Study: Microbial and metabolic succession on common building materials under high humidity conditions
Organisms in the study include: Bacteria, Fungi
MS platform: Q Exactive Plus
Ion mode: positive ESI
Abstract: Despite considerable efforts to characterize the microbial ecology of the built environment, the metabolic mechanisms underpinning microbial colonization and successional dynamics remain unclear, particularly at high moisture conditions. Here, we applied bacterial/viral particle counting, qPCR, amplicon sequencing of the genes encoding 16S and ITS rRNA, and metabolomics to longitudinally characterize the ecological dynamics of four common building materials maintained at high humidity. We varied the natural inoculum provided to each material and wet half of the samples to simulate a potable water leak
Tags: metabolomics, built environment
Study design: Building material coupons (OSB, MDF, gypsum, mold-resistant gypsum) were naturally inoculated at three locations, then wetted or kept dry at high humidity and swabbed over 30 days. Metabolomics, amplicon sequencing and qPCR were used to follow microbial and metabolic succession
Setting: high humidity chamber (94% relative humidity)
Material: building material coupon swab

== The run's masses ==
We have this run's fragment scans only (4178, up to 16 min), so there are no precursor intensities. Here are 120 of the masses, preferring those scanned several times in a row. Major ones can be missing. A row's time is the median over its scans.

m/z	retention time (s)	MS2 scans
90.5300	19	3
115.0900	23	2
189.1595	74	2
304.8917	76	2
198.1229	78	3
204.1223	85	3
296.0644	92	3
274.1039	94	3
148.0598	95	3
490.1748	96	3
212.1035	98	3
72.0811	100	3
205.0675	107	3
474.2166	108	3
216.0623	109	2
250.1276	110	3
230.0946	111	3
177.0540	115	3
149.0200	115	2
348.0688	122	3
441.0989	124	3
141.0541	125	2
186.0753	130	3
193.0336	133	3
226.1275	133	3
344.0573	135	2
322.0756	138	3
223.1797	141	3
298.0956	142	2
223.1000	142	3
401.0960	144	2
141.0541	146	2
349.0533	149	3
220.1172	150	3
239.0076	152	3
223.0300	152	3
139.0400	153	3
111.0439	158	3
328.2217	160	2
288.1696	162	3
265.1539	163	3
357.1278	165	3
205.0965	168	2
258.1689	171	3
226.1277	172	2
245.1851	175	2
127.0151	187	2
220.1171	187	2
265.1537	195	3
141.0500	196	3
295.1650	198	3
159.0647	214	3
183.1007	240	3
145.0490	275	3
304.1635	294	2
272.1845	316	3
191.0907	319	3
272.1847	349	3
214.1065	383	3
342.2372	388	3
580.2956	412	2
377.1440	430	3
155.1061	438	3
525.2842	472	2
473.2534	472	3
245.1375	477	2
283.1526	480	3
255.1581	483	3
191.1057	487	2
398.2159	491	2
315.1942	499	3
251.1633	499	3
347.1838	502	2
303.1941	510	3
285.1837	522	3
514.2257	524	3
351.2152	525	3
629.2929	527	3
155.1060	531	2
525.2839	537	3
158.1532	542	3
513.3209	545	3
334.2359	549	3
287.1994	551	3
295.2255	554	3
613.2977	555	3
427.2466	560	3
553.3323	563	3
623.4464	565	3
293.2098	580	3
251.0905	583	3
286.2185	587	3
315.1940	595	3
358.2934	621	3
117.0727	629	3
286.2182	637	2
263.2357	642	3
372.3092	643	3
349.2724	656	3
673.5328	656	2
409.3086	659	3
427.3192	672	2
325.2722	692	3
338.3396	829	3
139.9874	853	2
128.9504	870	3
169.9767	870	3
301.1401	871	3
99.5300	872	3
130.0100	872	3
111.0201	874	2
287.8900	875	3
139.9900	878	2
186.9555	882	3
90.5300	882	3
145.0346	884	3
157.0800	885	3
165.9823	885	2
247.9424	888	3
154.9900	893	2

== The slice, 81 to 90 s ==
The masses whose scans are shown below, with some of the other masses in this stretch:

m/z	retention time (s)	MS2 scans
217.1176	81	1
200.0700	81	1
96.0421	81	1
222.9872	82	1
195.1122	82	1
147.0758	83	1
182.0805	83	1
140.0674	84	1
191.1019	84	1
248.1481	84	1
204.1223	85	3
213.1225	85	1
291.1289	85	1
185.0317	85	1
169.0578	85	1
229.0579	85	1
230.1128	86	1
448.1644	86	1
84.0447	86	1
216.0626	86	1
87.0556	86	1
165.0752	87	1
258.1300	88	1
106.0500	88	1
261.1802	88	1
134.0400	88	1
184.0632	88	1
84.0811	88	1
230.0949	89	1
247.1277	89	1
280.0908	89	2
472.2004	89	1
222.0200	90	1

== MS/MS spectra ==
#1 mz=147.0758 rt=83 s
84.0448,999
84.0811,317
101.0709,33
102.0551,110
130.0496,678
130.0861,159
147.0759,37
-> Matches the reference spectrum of Glutamine. Formula C5H10N2O3, ion [M+H]+, structure N=C(O)CCC(N)C(=O)O.
Peaks:
  84.0448 C4H6NO+
  101.0709 C4H9N2O+
  102.0551 C4H8NO2+
  130.0496 C5H8NO3+
  147.0759 precursor

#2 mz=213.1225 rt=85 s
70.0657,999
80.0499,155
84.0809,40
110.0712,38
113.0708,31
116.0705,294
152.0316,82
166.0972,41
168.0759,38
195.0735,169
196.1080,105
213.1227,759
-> Likely formula C10H16N2O3 ([M+H]+, ion C10H17N2O3+).
Candidates for C10H16N2O3 [M+H]+, with the chance of each:
  0.39 Pro-Pro, O=C(O)C1CCCN1C(=O)C1CCCN1
  0.61 none of these
Peaks:
  70.0657 C4H8N+
  80.0499 C5H6N+
  84.0809 C5H10N+
  116.0705 C5H10NO2+
  213.1227 precursor

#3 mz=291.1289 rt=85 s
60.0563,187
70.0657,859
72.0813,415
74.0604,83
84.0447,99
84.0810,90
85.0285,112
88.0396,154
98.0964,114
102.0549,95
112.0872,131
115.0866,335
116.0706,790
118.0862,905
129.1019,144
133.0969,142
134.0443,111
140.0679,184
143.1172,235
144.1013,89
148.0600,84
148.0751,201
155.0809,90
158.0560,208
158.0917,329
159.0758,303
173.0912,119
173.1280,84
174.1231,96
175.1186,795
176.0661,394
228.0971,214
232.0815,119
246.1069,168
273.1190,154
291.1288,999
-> Tentatively Argininosuccinic acid, N=C(NCCCC(N)C(=O)O)NC(CC(=O)O)C(=O)O (C10H18N4O6, [M+H]+).
Candidates for C10H18N4O6 [M+H]+, with the chance of each:
  0.55 Argininosuccinic acid, N=C(NCCCC(N)C(=O)O)NC(CC(=O)O)C(=O)O
  0.03 N=C(N)N(CCCC(N)C(=O)O)C(CC(=O)O)C(=O)O
  0.42 none of these
Peaks:
  70.0657 C4H8N+
  72.0813 C4H10N+
  74.0604 C3H8NO+
  84.0447 C4H6NO+
  84.0810 C5H10N+
  85.0285 C4H5O2+
  88.0396 C3H6NO2+
  98.0964 C6H12N+
  102.0549 C4H8NO2+
  112.0872 C5H10N3+
  115.0866 C5H11N2O+
  116.0706 C5H10NO2+
  118.0862 C5H12NO2+
  129.1019 C6H13N2O+
  133.0969 C5H13N2O2+
  134.0443 C4H8NO4+
  143.1172 C7H15N2O+
  144.1013 C7H14NO2+
  148.0600 C5H10NO4+
  148.0751 C9H10NO+
  155.0809 C7H11N2O2+
  158.0560 C5H8N3O3+
  158.0917 C6H12N3O2+
  159.0758 C6H11N2O3+
  173.0912 C7H13N2O3+
  173.1280 C8H17N2O2+
  174.1231 C7H16N3O2+
  175.1186 C6H15N4O2+
  176.0661 C5H10N3O4+
  228.0971 C9H14N3O4+
  232.0815 C9H14NO6+
  273.1190 C10H17N4O5+
  291.1288 precursor

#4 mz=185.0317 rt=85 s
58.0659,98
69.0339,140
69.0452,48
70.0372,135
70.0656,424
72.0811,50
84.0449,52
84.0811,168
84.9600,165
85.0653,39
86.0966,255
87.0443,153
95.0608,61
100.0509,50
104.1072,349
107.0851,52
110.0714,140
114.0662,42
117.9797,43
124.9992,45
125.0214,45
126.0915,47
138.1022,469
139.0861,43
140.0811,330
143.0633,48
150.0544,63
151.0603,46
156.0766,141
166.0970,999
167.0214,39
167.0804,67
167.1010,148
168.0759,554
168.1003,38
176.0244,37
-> Elutes with scan 1, and together they fit one molecule, C5H10N2O3, as [M+H]+ there and [M+K]+ here. That would make the ion C5H10KN2O3+.

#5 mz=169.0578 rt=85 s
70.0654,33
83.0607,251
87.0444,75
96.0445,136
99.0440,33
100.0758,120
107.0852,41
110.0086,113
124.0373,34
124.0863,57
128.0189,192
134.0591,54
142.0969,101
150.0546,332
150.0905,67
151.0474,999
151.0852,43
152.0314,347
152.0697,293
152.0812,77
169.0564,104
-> Elutes with scan 1, and together they fit one molecule, C5H10N2O3, as [M+H]+ there and [M+Na]+ here. The ion is then C5H10N2NaO3+.
Candidates for C5H10N2O3 [M+Na]+, with the chance of each:
  0.35 Glutamine, NC(=O)CCC(N)C(=O)O
  0.65 none of these
Peaks:
  83.0607 C4H7N2+
  87.0444 C4H7O2+
  96.0445 C5H6NO+
  100.0758 C5H10NO+
  151.0474 C5H8N2NaO2+
  152.0314 C5H7NNaO3+
  169.0564 precursor

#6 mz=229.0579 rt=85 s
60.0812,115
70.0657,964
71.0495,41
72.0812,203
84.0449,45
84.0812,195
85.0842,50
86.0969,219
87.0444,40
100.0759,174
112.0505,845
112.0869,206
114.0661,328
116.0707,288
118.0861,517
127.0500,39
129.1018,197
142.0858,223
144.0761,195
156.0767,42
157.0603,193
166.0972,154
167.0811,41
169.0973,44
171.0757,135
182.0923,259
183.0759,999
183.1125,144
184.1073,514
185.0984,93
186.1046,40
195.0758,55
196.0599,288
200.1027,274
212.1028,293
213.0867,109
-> Tentative composition C7H14KN2O4+. Another ion of the same compound would help confirm this.

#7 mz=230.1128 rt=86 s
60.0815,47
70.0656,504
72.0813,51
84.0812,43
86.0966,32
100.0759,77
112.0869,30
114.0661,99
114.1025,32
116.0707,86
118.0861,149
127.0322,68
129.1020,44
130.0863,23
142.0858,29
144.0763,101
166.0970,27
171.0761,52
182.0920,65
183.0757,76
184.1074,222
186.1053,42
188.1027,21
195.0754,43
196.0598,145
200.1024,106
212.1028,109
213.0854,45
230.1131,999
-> Likely formula C9H15N3O4 ([M+H]+, ion C9H16N3O4+).
Candidates for C9H15N3O4 [M+H]+, with the chance of each:
  0.16 asparagylproline, NC(=O)CC(N)C(=O)N1CCCC1C(=O)O
  0.84 none of these
Peaks:
  60.0815 C3H10N+
  70.0656 C4H8N+
  72.0813 C4H10N+
  84.0812 C5H10N+
  86.0966 C5H12N+
  100.0759 C5H10NO+
  112.0869 C5H10N3+
  114.0661 C4H8N3O+
  114.1025 C5H12N3+
  116.0707 C5H10NO2+
  118.0861 C5H12NO2+
  129.1020 C6H13N2O+
  130.0863 C6H12NO2+
  142.0858 C7H12NO2+
  144.0763 C5H10N3O2+
  166.0970 C8H12N3O+
  171.0761 C7H11N2O3+
  182.0920 C8H12N3O2+
  183.0757 C8H11N2O3+
  184.1074 C8H14N3O2+
  188.1027 C7H14N3O3+
  195.0754 C9H11N2O3+
  200.1024 C8H14N3O3+
  212.1028 C9H14N3O3+
  230.1131 precursor

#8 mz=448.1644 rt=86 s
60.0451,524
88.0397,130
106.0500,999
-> Small ions: 106.0500 C3H8NO3+, 88.0397 C3H6NO2+, 60.0451 C2H6NO+. Candidate ion formulas, none certain: C15H30NO14+, score 0.76. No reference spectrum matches.

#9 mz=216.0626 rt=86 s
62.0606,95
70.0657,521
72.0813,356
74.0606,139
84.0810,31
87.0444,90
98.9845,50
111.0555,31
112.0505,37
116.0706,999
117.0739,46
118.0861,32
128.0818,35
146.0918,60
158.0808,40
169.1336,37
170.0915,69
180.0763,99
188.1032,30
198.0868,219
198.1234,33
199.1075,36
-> Likely glycerol-3-phosphoethanolamine, NCCOP(=O)(O)OCC(O)CO (C5H14NO6P, [M+H]+). This scan alone may not settle the call.
Candidates for C5H14NO6P [M+H]+, with the chance of each:
  0.78 glycerol-3-phosphoethanolamine, NCCOP(=O)(O)OCC(O)CO
  0.22 none of these
Peaks:
  62.0606 C2H8NO+
  70.0657 C4H8N+
  72.0813 C4H10N+
  74.0606 C3H8NO+
  87.0444 C4H7O2+
  98.9845 H4O4P+
  116.0706 C5H10NO2+

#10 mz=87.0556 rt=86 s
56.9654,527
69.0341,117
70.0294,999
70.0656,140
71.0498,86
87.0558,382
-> Precursor loses NH3 to 70.0294. Small ions: 70.0294 C3H4NO+. Formula: undetermined. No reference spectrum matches.

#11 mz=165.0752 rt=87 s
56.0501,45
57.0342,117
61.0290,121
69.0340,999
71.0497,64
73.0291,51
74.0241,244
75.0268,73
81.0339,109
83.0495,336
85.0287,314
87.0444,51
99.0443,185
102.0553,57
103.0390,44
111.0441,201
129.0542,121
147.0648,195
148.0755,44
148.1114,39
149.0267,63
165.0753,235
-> Ion formula C6H13O5+; adduct and structure open.
Peaks:
  57.0342 C3H5O+
  61.0290 C2H5O2+
  69.0340 C4H5O+
  71.0497 C4H7O+
  73.0291 C3H5O2+
  81.0339 C5H5O+
  83.0495 C5H7O+
  85.0287 C4H5O2+
  87.0444 C4H7O2+
  99.0443 C5H7O2+
  103.0390 C4H7O3+
  111.0441 C6H7O2+
  129.0542 C6H9O3+
  147.0648 C6H11O4+
  165.0753 precursor

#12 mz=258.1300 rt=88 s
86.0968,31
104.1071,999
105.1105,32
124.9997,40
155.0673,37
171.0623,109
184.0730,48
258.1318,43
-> Tentative composition C10H21NNaO5+. Another ion of the same compound would help confirm this.
Peaks:
  104.1071 C5H14NO+
  171.0623 C6H12NaO4+
  258.1318 precursor

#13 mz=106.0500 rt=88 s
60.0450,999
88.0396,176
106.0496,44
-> SERINE, NC(CO)C(=O)O; C3H7NO3, [M+H]+. No standard was run.
Candidates for C3H7NO3 [M+H]+, with the chance of each:
  0.92 SERINE, NC(CO)C(=O)O
  0.08 none of these
Peaks:
  60.0450 C2H6NO+
  88.0396 C3H6NO2+
  106.0496 precursor

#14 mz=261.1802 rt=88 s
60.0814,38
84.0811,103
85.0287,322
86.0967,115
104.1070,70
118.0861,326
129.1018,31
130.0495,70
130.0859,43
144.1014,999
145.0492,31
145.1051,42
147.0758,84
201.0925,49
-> Tentative composition C12H25N2O4+.
Peaks:
  84.0811 C5H10N+
  85.0287 C4H5O2+
  86.0967 C5H12N+
  104.1070 C5H14NO+
  118.0861 C5H12NO2+
  130.0495 C5H8NO3+
  130.0859 C6H12NO2+
  144.1014 C7H14NO2+
  147.0758 C5H11N2O3+

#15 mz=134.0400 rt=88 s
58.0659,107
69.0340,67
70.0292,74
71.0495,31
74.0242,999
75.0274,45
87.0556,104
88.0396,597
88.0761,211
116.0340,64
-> Small ions: 87.0556 C3H7N2O+, 70.0292 C3H4NO+. Formula: undetermined. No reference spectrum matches.

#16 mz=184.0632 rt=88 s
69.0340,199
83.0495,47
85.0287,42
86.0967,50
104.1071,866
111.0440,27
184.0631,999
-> Tentative composition C5H14NO4S+. Class: Organic sulfuric acids and derivatives.
Peaks:
  69.0340 C4H5O+
  83.0495 C5H7O+
  85.0287 C4H5O2+
  86.0967 C5H12N+
  104.1071 C5H14NO+
  184.0631 precursor

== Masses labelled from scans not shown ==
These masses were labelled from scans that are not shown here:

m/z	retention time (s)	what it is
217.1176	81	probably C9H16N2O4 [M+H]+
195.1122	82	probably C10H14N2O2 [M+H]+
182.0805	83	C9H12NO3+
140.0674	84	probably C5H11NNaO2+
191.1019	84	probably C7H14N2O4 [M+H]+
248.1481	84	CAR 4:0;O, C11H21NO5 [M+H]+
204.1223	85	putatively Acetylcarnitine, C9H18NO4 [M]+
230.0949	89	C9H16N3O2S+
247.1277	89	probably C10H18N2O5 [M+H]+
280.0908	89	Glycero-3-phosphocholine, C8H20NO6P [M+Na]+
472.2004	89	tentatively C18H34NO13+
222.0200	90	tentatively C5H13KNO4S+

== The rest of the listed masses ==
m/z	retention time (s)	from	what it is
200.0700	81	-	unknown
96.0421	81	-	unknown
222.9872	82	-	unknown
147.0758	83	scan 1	putatively Glutamine, C5H10N2O3 [M+H]+
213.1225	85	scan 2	probably C10H16N2O3 [M+H]+
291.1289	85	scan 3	tentatively Argininosuccinic acid, C10H18N4O6 [M+H]+
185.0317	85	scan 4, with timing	probably [M+K]+ of the molecule that gives 147.0758 (putatively Glutamine)
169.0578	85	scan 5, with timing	probably [M+Na]+ of the molecule that gives 147.0758 (putatively Glutamine)
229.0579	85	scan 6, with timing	probably [M+K]+ of the molecule that gives 191.1019 (C7H14N2O4)
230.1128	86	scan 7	probably C9H15N3O4 [M+H]+
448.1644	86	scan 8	unknown
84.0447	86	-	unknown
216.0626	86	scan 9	likely glycerol-3-phosphoethanolamine, C5H14NO6P [M+H]+
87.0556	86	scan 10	unknown
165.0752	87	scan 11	C6H13O5+
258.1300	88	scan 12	tentatively C10H21NNaO5+
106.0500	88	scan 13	SERINE, C3H7NO3 [M+H]+
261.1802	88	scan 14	tentatively C12H25N2O4+
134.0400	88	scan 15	unknown
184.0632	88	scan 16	tentatively C5H14NO4S+
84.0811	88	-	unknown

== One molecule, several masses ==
- At 83 s, 3 masses probably come from one molecule, putatively Glutamine (C5H10N2O3): 147.0758 [M+H]+, 169.0578 [M+Na]+ and 185.0317 [M+K]+.
- At 84 s, 2 masses probably come from one molecule, C7H14N2O4: 191.1019 [M+H]+ and 229.0579 [M+K]+.